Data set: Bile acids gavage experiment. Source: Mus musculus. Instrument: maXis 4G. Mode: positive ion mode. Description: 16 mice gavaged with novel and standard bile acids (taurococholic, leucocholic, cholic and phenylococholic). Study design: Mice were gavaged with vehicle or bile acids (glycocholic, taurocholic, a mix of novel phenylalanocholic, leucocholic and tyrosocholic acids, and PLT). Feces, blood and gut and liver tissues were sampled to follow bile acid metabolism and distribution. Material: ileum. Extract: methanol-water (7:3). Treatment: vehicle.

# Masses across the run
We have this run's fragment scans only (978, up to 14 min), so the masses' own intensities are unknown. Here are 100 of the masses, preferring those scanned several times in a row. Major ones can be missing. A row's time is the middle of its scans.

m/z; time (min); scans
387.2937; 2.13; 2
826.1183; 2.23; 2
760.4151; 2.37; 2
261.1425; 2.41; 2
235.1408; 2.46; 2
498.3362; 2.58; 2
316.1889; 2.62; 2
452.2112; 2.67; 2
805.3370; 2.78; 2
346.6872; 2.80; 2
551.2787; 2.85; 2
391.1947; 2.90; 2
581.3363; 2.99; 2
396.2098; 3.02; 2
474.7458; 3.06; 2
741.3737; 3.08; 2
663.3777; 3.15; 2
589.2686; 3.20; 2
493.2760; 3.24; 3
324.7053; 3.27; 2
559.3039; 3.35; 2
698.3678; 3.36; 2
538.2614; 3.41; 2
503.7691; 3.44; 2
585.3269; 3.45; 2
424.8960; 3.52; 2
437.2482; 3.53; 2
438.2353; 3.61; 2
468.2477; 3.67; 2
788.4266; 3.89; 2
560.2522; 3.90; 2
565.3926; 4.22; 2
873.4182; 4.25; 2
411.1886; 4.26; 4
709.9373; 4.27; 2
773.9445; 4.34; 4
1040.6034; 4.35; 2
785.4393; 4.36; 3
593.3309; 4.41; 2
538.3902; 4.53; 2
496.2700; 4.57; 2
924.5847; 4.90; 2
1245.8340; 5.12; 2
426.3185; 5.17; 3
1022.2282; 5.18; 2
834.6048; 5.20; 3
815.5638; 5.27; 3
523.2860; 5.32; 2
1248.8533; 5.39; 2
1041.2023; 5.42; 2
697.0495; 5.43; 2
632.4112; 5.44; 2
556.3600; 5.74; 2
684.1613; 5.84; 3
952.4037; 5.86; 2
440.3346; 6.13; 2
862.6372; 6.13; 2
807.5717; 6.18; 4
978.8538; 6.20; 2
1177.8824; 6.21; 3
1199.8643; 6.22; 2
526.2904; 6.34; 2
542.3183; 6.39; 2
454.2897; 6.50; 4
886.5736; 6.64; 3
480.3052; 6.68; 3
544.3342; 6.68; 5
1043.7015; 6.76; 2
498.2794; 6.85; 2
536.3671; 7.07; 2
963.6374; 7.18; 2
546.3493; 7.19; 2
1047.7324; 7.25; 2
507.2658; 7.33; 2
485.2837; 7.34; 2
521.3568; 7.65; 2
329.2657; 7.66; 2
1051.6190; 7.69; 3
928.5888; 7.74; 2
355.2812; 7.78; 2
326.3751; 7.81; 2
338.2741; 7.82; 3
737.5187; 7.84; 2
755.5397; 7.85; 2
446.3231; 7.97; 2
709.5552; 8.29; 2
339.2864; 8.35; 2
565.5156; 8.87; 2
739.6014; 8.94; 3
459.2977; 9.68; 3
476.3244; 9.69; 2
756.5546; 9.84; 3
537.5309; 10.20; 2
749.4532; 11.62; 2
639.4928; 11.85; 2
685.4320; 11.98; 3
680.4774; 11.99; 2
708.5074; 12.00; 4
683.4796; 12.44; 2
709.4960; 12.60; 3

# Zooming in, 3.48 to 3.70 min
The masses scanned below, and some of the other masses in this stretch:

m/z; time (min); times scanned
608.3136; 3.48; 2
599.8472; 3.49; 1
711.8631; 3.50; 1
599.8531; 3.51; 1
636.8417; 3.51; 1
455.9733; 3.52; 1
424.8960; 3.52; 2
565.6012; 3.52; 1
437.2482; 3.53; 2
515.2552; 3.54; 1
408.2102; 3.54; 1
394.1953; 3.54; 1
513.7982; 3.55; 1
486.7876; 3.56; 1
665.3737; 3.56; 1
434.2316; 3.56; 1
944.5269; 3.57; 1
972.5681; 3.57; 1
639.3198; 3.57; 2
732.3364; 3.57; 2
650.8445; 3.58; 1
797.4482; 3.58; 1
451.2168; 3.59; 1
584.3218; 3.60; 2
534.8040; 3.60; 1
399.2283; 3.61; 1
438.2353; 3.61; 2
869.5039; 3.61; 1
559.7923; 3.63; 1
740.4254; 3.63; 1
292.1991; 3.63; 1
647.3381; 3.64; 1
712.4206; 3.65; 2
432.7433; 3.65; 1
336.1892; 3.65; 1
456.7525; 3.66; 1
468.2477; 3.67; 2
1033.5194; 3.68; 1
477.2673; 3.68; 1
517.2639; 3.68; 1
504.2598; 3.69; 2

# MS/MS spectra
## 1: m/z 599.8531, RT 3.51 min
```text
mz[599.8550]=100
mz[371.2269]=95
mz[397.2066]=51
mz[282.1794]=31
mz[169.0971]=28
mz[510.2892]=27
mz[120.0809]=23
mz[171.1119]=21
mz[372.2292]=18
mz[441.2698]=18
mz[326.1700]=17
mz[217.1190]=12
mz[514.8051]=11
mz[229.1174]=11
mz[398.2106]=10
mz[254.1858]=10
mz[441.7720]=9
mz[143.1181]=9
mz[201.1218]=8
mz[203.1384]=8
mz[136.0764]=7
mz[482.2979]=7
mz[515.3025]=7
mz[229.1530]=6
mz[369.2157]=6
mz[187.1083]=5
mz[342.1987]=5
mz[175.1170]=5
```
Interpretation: Small ions: 143.1181 C7H15N2O+, 136.0764 C8H10NO+, 120.0809 C8H10N+.

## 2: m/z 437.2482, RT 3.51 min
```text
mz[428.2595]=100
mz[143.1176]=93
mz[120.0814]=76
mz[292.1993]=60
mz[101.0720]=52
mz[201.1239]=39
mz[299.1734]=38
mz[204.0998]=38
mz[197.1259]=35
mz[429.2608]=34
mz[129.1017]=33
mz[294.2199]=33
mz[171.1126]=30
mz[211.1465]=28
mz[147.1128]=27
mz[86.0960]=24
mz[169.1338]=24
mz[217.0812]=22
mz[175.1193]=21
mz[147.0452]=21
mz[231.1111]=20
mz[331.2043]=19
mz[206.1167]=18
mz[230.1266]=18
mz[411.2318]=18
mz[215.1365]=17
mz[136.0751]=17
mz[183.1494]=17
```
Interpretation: Small ions: 169.1338 C9H17N2O+, 147.1128 C6H15N2O2+, 120.0814 C8H10N+, 86.0960 C5H12N+.

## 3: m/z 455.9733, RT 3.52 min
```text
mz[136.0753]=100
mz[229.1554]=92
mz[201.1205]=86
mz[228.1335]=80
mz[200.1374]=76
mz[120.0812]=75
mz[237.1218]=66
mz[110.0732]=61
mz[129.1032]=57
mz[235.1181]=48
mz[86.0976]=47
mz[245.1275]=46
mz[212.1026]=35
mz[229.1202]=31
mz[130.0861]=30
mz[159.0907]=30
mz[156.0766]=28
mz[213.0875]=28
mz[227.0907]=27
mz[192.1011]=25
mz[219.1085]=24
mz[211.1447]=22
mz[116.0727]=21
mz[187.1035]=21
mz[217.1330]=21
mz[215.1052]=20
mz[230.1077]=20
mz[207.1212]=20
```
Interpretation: Small ions: 129.1032 C6H13N2O+, 120.0812 C8H10N+.

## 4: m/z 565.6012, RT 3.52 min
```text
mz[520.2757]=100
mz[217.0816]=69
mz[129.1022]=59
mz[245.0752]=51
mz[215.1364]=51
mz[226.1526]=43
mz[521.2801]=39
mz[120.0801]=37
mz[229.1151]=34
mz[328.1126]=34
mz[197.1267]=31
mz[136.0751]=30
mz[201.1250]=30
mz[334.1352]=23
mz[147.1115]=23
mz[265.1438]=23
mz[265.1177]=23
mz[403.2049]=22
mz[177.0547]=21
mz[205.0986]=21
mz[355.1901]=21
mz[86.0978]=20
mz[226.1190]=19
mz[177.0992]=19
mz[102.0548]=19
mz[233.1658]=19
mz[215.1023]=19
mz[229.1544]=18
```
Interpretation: Small ions: 120.0801 C8H10N+, 102.0548 C4H8NO2+.

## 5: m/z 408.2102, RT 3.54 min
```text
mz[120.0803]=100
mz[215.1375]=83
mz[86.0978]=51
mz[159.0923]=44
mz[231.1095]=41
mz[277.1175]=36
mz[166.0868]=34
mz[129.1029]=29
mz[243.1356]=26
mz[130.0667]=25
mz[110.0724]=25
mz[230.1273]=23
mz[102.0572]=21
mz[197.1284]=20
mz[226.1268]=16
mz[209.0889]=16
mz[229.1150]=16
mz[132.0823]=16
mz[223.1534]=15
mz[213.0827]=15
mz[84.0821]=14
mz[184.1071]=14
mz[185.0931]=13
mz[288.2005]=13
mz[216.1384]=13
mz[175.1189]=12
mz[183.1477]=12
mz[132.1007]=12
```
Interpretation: C20H30N3O6+; most likely C20H29N3O6 as [M+H]+. No structure assigned.
Ranked candidates for C20H29N3O6 [M+H]+:
0.16 Glu-Ile-Phe, CCC(C)C(NC(=O)C(N)CCC(=O)O)C(=O)NC(Cc1ccccc1)C(=O)O
0.13 Leu-Glu-Phe, CC(C)CC(N)C(=O)NC(CCC(=O)O)C(=O)NC(Cc1ccccc1)C(=O)O
0.08 Glu-Leu-Phe, CC(C)CC(NC(=O)C(N)CCC(=O)O)C(=O)NC(Cc1ccccc1)C(=O)O
0.04 Phe-Glu-Ile, CCC(C)C(NC(=O)C(CCC(=O)O)NC(=O)C(N)Cc1ccccc1)C(=O)O
0.03 Ile-Glu-Phe, CCC(C)C(N)C(=O)NC(CCC(=O)O)C(=O)NC(Cc1ccccc1)C(=O)O
0.56 none of these
Fragment ions:
277.1175 C14H17N2O4+
243.1356 C14H17N3O+•
230.1273 C13H16N3O+
223.1534 C10H23O5+
197.1284 C10H17N2O2+
185.0931 C8H13N2O3+
184.1071 C8H14N3O2+
166.0868 C9H12NO2+
159.0923 C10H11N2+
129.1029 C6H13N2O+
120.0803 C8H10N+

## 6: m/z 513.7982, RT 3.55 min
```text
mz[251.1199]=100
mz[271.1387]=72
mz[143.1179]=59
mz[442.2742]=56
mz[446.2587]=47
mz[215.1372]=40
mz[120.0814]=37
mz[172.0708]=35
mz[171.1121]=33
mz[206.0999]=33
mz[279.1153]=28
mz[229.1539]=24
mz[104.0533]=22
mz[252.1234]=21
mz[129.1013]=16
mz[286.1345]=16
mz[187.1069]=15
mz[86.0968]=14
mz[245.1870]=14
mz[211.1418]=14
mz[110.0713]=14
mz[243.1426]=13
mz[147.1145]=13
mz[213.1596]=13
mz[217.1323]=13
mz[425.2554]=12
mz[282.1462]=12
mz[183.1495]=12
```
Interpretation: Small ions: 172.0708 C6H10N3O3+, 120.0814 C8H10N+, 86.0968 C5H12N+.

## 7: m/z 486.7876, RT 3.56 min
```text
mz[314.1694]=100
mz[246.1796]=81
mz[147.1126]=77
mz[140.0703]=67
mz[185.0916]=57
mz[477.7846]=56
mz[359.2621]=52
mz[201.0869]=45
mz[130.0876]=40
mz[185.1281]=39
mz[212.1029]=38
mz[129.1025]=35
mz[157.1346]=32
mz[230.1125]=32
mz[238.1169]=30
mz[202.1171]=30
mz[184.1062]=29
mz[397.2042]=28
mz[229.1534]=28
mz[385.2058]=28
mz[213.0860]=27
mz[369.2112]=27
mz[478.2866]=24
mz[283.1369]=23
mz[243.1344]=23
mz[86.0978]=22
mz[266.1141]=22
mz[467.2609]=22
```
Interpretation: Small ions: 147.1126 C6H15N2O2+, 129.1025 C6H13N2O+.

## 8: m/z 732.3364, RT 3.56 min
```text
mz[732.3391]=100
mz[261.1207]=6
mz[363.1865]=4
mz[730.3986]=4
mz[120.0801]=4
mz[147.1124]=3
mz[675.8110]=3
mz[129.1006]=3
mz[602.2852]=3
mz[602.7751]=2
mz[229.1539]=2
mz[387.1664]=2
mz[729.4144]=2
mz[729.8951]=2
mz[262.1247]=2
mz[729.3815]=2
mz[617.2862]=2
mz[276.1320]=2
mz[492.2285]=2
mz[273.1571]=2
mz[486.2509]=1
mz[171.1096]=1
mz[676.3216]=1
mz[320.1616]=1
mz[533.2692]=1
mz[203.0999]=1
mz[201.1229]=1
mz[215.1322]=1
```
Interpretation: Small ions: 147.1124 C6H15N2O2+, 120.0801 C8H10N+.

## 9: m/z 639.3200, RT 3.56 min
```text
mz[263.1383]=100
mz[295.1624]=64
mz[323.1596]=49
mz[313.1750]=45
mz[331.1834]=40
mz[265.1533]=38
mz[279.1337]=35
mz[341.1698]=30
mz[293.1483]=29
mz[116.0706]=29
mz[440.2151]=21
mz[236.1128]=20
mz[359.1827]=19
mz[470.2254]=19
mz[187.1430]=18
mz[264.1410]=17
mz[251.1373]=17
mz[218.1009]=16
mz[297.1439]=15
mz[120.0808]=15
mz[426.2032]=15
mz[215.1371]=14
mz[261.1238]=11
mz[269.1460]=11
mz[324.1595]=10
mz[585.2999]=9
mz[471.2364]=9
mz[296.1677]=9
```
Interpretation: Best ion formula, uncertain: C30H47N4O11+.
Ranked candidates for C30H46N4O11 [M+H]+:
0.14 CC(C)CC(NC(=O)C(NCC(=O)C(O)C(O)C(O)CO)C(C)O)C(=O)NC(Cc1ccccc1)C(=O)N1CCCC1C(=O)O (in silico)
0.86 none of these
Fragment ions:
585.2999 C28H45N2O11+ (loss of C2H2N2)
470.2254 C22H34N2O9+•
426.2032 C25H30O6+•
359.1827 C16H27N2O7+
341.1698 C16H25N2O6+
331.1834 C10H27N4O8+
324.1595 C20H22NO3+
323.1596 C16H23N2O5+
313.1750 C15H25N2O5+
297.1439 C14H21N2O5+
293.1483 C15H21N2O4+
279.1337 C14H19N2O4+
269.1460 C8H21N4O6+
265.1533 C14H21N2O3+
263.1383 C14H19N2O3+
261.1238 C14H17N2O3+
236.1128 C9H18NO6+
187.1430 C9H19N2O2+
120.0808 C8H10N+
116.0706 C5H10NO2+

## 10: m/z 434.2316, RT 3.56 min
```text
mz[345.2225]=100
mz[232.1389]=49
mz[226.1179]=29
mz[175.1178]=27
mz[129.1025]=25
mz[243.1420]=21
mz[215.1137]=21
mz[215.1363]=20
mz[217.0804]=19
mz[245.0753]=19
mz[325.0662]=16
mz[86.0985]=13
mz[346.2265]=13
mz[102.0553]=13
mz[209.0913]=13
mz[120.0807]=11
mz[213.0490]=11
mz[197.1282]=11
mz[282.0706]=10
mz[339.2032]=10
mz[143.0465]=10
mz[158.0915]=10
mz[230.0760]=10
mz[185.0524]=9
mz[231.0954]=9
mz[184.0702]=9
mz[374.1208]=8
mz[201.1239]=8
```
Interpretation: Small ions: 158.0915 C6H12N3O2+, 129.1025 C6H13N2O+, 120.0807 C8H10N+, 102.0553 C4H8NO2+.

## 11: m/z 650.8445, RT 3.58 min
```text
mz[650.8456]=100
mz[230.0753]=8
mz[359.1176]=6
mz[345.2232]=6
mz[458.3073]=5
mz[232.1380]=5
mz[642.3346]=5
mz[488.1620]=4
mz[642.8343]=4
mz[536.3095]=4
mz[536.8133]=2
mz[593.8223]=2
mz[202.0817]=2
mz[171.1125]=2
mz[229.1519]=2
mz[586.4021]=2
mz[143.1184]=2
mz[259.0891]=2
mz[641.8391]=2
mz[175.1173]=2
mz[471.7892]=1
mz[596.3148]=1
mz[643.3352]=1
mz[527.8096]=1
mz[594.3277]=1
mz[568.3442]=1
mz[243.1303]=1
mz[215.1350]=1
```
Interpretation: Small ions: 143.1184 C7H15N2O+.

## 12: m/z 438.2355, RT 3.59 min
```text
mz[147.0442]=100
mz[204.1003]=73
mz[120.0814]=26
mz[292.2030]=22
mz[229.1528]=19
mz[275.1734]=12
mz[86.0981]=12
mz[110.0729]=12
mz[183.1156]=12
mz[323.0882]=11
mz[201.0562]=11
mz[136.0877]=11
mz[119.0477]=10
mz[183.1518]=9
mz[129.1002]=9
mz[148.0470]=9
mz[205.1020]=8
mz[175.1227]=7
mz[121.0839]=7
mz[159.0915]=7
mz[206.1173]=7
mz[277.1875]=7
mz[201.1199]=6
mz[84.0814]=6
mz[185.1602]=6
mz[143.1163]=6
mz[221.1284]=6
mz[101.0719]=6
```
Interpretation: [M+H]+ of C25H31N3O4; best candidate, uncertain: Dicoumaroyl Spermidine, O=C(C=Cc1ccc(O)cc1)NCCCCNCCCNC(=O)C=Cc1ccc(O)cc1.
Ranked candidates for C25H31N3O4 [M+H]+:
0.56 Dicoumaroyl Spermidine, O=C(C=Cc1ccc(O)cc1)NCCCCNCCCNC(=O)C=Cc1ccc(O)cc1
0.14 O=C1CC(c2ccc(O)cc2)NCCCN(C(=O)C=Cc2ccc(O)cc2)CCCCN1
0.30 none of these
Fragment ions:
292.2030 C16H26N3O2+
221.1284 C12H17N2O2+
206.1173 C12H16NO2+
175.1227 C11H15N2+
159.0915 C10H11N2+
147.0442 C9H7O2+
136.0877 C7H10N3+
120.0814 C8H10N+
119.0477 C6H5N3+•
101.0719 C4H9N2O+
84.0814 C5H10N+

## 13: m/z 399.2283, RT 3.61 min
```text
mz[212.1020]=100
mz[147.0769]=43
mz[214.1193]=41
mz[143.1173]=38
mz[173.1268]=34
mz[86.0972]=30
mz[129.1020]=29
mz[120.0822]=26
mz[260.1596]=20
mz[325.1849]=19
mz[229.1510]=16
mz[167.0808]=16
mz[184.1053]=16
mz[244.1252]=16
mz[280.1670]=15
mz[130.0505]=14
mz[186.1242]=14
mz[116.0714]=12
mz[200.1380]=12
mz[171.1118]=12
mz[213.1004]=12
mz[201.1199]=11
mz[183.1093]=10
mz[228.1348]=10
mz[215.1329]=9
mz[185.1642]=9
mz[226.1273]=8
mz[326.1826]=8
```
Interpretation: Small ions: 130.0505 C5H8NO3+, 116.0714 C5H10NO2+, 86.0972 C5H12N+.

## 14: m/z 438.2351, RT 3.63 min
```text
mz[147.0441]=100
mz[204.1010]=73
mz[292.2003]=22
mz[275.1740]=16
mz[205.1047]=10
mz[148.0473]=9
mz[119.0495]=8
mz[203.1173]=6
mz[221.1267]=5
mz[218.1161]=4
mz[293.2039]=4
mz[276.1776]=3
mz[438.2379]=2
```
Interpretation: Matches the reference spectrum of Dicoumaroyl Spermidine. Formula C25H31N3O4, ion [M+H]+, structure O=C(C=Cc1ccc(O)cc1)NCCCCNCCCNC(=O)C=Cc1ccc(O)cc1. A positional isomer or stereoisomer could give the same spectrum.
Fragment ions:
438.2379 precursor
292.2003 C16H26N3O2+
275.1740 C16H23N2O2+
204.1010 C12H14NO2+ from *CCCNC(=O)C=Cc1ccc(O)cc1
203.1173 C12H15N2O+
147.0441 C9H7O2+ coumaroyl acylium
119.0495 C8H7O+ from *C=Cc1ccc(O)cc1

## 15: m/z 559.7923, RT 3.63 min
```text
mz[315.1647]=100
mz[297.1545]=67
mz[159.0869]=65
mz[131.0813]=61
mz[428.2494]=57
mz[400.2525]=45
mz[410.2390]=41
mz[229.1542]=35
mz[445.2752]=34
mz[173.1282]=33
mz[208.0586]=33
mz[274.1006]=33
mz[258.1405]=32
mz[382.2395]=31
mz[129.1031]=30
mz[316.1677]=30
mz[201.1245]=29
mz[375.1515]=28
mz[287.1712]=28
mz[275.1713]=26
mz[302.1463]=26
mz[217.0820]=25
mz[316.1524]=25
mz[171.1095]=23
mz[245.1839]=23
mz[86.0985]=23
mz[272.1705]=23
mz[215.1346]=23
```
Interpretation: Small ions: 131.0813 C5H11N2O2+, 129.1031 C6H13N2O+.

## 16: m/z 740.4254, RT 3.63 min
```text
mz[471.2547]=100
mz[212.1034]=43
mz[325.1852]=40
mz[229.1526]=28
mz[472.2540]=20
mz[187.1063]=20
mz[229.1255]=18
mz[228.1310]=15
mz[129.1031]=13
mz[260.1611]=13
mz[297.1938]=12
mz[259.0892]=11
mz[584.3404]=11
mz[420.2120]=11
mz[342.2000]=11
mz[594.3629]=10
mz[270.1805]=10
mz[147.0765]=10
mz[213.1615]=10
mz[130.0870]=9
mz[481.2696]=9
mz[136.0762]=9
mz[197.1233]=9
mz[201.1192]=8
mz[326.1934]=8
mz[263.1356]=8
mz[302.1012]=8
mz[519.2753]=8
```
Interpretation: Small ions: 147.0765 C5H11N2O3+, 136.0762 C8H10NO+, 130.0870 C6H12NO2+, 129.1031 C6H13N2O+.

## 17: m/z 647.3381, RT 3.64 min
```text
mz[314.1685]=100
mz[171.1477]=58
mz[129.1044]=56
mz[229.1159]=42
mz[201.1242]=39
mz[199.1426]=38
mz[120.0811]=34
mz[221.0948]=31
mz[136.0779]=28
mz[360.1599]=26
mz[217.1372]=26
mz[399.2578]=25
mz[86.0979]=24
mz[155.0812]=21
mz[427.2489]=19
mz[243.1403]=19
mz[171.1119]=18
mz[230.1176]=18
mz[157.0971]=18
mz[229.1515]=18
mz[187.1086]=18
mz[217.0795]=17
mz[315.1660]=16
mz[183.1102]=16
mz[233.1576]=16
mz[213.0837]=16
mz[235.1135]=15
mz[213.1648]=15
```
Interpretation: Small ions: 120.0811 C8H10N+.

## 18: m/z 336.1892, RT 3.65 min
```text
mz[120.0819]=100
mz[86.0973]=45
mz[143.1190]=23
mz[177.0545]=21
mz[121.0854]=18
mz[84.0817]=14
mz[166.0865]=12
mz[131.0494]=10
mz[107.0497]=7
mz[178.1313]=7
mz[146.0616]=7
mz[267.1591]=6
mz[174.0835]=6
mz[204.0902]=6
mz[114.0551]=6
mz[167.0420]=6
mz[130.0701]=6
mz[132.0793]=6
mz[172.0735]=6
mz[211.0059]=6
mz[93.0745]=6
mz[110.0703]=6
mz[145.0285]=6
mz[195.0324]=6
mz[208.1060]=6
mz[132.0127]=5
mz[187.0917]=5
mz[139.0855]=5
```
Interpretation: Best ion formula, uncertain: C17H26N3O4+.

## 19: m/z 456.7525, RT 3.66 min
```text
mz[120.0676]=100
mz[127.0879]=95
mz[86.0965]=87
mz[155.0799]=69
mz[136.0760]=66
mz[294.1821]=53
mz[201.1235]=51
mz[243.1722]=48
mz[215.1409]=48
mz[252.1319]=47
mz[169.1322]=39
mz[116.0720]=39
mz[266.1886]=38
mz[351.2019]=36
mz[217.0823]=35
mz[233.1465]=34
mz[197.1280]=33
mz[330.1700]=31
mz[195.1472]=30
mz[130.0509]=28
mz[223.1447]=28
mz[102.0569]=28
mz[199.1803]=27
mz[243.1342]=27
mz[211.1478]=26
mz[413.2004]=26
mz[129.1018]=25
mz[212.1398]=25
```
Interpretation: Small ions: 136.0760 C8H10NO+, 86.0965 C5H12N+.

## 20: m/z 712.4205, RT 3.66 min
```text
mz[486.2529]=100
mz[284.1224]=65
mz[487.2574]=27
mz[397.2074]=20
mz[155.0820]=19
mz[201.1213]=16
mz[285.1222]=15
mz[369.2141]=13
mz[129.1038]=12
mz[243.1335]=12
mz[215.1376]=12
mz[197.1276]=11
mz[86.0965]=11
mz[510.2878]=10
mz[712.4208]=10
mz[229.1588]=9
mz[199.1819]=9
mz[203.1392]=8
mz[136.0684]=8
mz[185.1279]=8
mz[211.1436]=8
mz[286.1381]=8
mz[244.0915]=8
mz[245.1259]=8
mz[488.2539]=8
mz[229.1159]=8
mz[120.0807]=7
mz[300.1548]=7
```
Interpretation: C33H58N7O10+; most likely C33H57N7O10 as [M+H]+. No structure assigned.
Fragment ions:
712.4208 precursor
300.1548 C13H22N3O5+
243.1335 C11H19N2O4+
229.1588 C16H21O+
211.1436 C11H19N2O2+
203.1392 C9H19N2O3+
197.1276 C10H17N2O2+
185.1279 C9H17N2O2+
155.0820 C7H11N2O2+
120.0807 C8H10N+
86.0965 C5H12N+

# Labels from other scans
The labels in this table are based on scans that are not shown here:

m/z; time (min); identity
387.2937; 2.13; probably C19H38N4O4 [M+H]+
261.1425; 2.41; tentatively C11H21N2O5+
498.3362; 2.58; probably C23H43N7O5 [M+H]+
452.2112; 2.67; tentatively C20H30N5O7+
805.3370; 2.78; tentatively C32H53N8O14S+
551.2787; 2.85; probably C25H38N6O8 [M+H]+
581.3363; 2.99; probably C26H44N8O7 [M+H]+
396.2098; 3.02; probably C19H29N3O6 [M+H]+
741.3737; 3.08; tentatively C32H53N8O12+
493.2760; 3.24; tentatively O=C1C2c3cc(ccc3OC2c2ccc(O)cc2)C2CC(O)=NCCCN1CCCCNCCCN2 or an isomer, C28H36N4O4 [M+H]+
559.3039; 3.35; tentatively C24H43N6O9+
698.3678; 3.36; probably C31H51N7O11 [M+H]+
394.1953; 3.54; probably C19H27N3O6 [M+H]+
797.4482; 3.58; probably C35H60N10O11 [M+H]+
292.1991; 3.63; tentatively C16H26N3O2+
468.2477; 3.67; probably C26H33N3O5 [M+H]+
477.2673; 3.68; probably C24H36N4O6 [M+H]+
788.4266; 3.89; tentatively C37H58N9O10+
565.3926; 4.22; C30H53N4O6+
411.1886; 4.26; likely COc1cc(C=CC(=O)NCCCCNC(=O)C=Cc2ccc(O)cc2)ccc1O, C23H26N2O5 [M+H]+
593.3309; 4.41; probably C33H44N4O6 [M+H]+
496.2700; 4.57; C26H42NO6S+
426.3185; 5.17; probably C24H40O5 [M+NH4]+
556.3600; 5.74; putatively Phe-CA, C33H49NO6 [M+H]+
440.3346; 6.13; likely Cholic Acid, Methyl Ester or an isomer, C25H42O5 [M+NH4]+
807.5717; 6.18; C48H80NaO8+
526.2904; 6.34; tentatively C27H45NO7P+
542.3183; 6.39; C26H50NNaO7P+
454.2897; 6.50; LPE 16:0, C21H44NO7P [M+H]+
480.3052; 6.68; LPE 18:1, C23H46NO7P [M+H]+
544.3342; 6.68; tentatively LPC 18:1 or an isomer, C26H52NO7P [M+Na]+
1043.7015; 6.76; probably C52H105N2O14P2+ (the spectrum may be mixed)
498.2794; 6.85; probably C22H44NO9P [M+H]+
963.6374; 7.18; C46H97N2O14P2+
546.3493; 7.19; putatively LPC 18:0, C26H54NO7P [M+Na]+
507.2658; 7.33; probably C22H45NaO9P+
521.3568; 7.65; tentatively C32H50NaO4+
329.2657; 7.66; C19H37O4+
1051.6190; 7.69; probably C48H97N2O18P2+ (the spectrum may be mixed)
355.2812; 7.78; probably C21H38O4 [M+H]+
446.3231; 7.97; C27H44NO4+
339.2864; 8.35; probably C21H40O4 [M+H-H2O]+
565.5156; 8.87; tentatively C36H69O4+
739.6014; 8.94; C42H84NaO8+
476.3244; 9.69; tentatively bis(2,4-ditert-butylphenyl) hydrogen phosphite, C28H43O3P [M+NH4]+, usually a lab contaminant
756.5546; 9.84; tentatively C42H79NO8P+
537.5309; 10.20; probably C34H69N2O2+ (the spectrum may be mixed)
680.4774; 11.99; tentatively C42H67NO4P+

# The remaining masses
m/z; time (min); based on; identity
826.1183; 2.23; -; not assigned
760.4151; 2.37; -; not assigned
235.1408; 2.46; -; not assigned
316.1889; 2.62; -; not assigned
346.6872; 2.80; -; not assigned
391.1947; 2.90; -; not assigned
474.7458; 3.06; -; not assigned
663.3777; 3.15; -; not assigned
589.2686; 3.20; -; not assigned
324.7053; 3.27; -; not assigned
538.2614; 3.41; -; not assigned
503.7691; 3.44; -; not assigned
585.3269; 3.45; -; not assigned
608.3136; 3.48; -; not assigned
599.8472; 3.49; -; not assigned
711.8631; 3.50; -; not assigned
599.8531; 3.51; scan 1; not assigned
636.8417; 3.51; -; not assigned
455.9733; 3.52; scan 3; not assigned
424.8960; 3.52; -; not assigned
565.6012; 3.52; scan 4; not assigned
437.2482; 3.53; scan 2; not assigned
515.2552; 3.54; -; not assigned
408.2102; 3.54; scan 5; probably C20H29N3O6 [M+H]+
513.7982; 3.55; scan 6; not assigned
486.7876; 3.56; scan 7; not assigned
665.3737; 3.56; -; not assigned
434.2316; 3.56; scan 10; not assigned
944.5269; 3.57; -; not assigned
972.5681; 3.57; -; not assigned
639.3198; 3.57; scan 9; tentatively C30H47N4O11+
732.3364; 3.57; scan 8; not assigned
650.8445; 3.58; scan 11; not assigned
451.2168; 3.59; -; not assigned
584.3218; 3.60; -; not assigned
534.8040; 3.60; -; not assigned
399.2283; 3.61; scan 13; not assigned
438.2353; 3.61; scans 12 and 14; putatively Dicoumaroyl Spermidine, C25H31N3O4 [M+H]+
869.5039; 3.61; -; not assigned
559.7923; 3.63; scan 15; not assigned
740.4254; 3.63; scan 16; not assigned
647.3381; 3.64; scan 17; not assigned
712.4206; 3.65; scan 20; probably C33H57N7O10 [M+H]+
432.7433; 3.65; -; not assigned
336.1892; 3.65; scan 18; tentatively C17H26N3O4+
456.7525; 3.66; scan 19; not assigned
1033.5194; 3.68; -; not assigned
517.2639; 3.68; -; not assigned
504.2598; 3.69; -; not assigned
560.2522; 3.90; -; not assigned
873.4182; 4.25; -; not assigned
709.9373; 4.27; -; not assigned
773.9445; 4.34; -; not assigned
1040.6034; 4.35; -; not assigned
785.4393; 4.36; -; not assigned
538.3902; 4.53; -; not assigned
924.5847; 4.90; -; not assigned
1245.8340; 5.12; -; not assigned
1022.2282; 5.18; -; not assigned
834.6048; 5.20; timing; probably [2M+NH4]+ of the molecule that gives 426.3185 (C24H40O5)
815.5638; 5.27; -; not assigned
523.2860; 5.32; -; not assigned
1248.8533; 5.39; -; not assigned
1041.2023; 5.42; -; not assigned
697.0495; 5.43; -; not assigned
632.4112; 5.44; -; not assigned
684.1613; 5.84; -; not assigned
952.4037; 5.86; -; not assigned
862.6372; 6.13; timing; probably [2M+NH4]+ of the molecule that gives 440.3346 (likely Cholic Acid, Methyl Ester or an isomer)
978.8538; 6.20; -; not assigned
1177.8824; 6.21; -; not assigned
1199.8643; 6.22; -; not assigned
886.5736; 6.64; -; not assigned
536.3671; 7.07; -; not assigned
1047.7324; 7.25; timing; probably [2M+H]+ of the molecule that gives 546.3493 (putatively LPC 18:0)
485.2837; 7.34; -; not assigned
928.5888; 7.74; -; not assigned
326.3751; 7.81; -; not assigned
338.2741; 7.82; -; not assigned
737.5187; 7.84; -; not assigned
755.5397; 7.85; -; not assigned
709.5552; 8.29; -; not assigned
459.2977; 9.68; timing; probably [M+H]+ of the molecule that gives 476.3244 (C28H43O3P), usually a lab contaminant
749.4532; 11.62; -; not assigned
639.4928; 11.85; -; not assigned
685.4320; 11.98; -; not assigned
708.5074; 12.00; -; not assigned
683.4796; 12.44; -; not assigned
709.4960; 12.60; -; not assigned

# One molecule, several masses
- At 5.17 min, 2 masses probably come from one molecule, C24H40O5: 426.3185 [M+NH4]+ and 834.6048 [2M+NH4]+.
- At 6.13 min, 2 masses probably come from one molecule, likely Cholic Acid, Methyl Ester or an isomer (C25H42O5): 440.3346 [M+NH4]+ and 862.6372 [2M+NH4]+.
- At 7.19 min, 2 masses probably come from one molecule, putatively LPC 18:0 (C26H54NO7P): 546.3493 [M+Na]+ and 1047.7324 [2M+H]+.
- At 9.69 min, 2 masses probably come from one molecule, tentatively bis(2,4-ditert-butylphenyl) hydrogen phosphite (C28H43O3P), usually a lab contaminant: 476.3244 [M+NH4]+ and 459.2977 [M+H]+.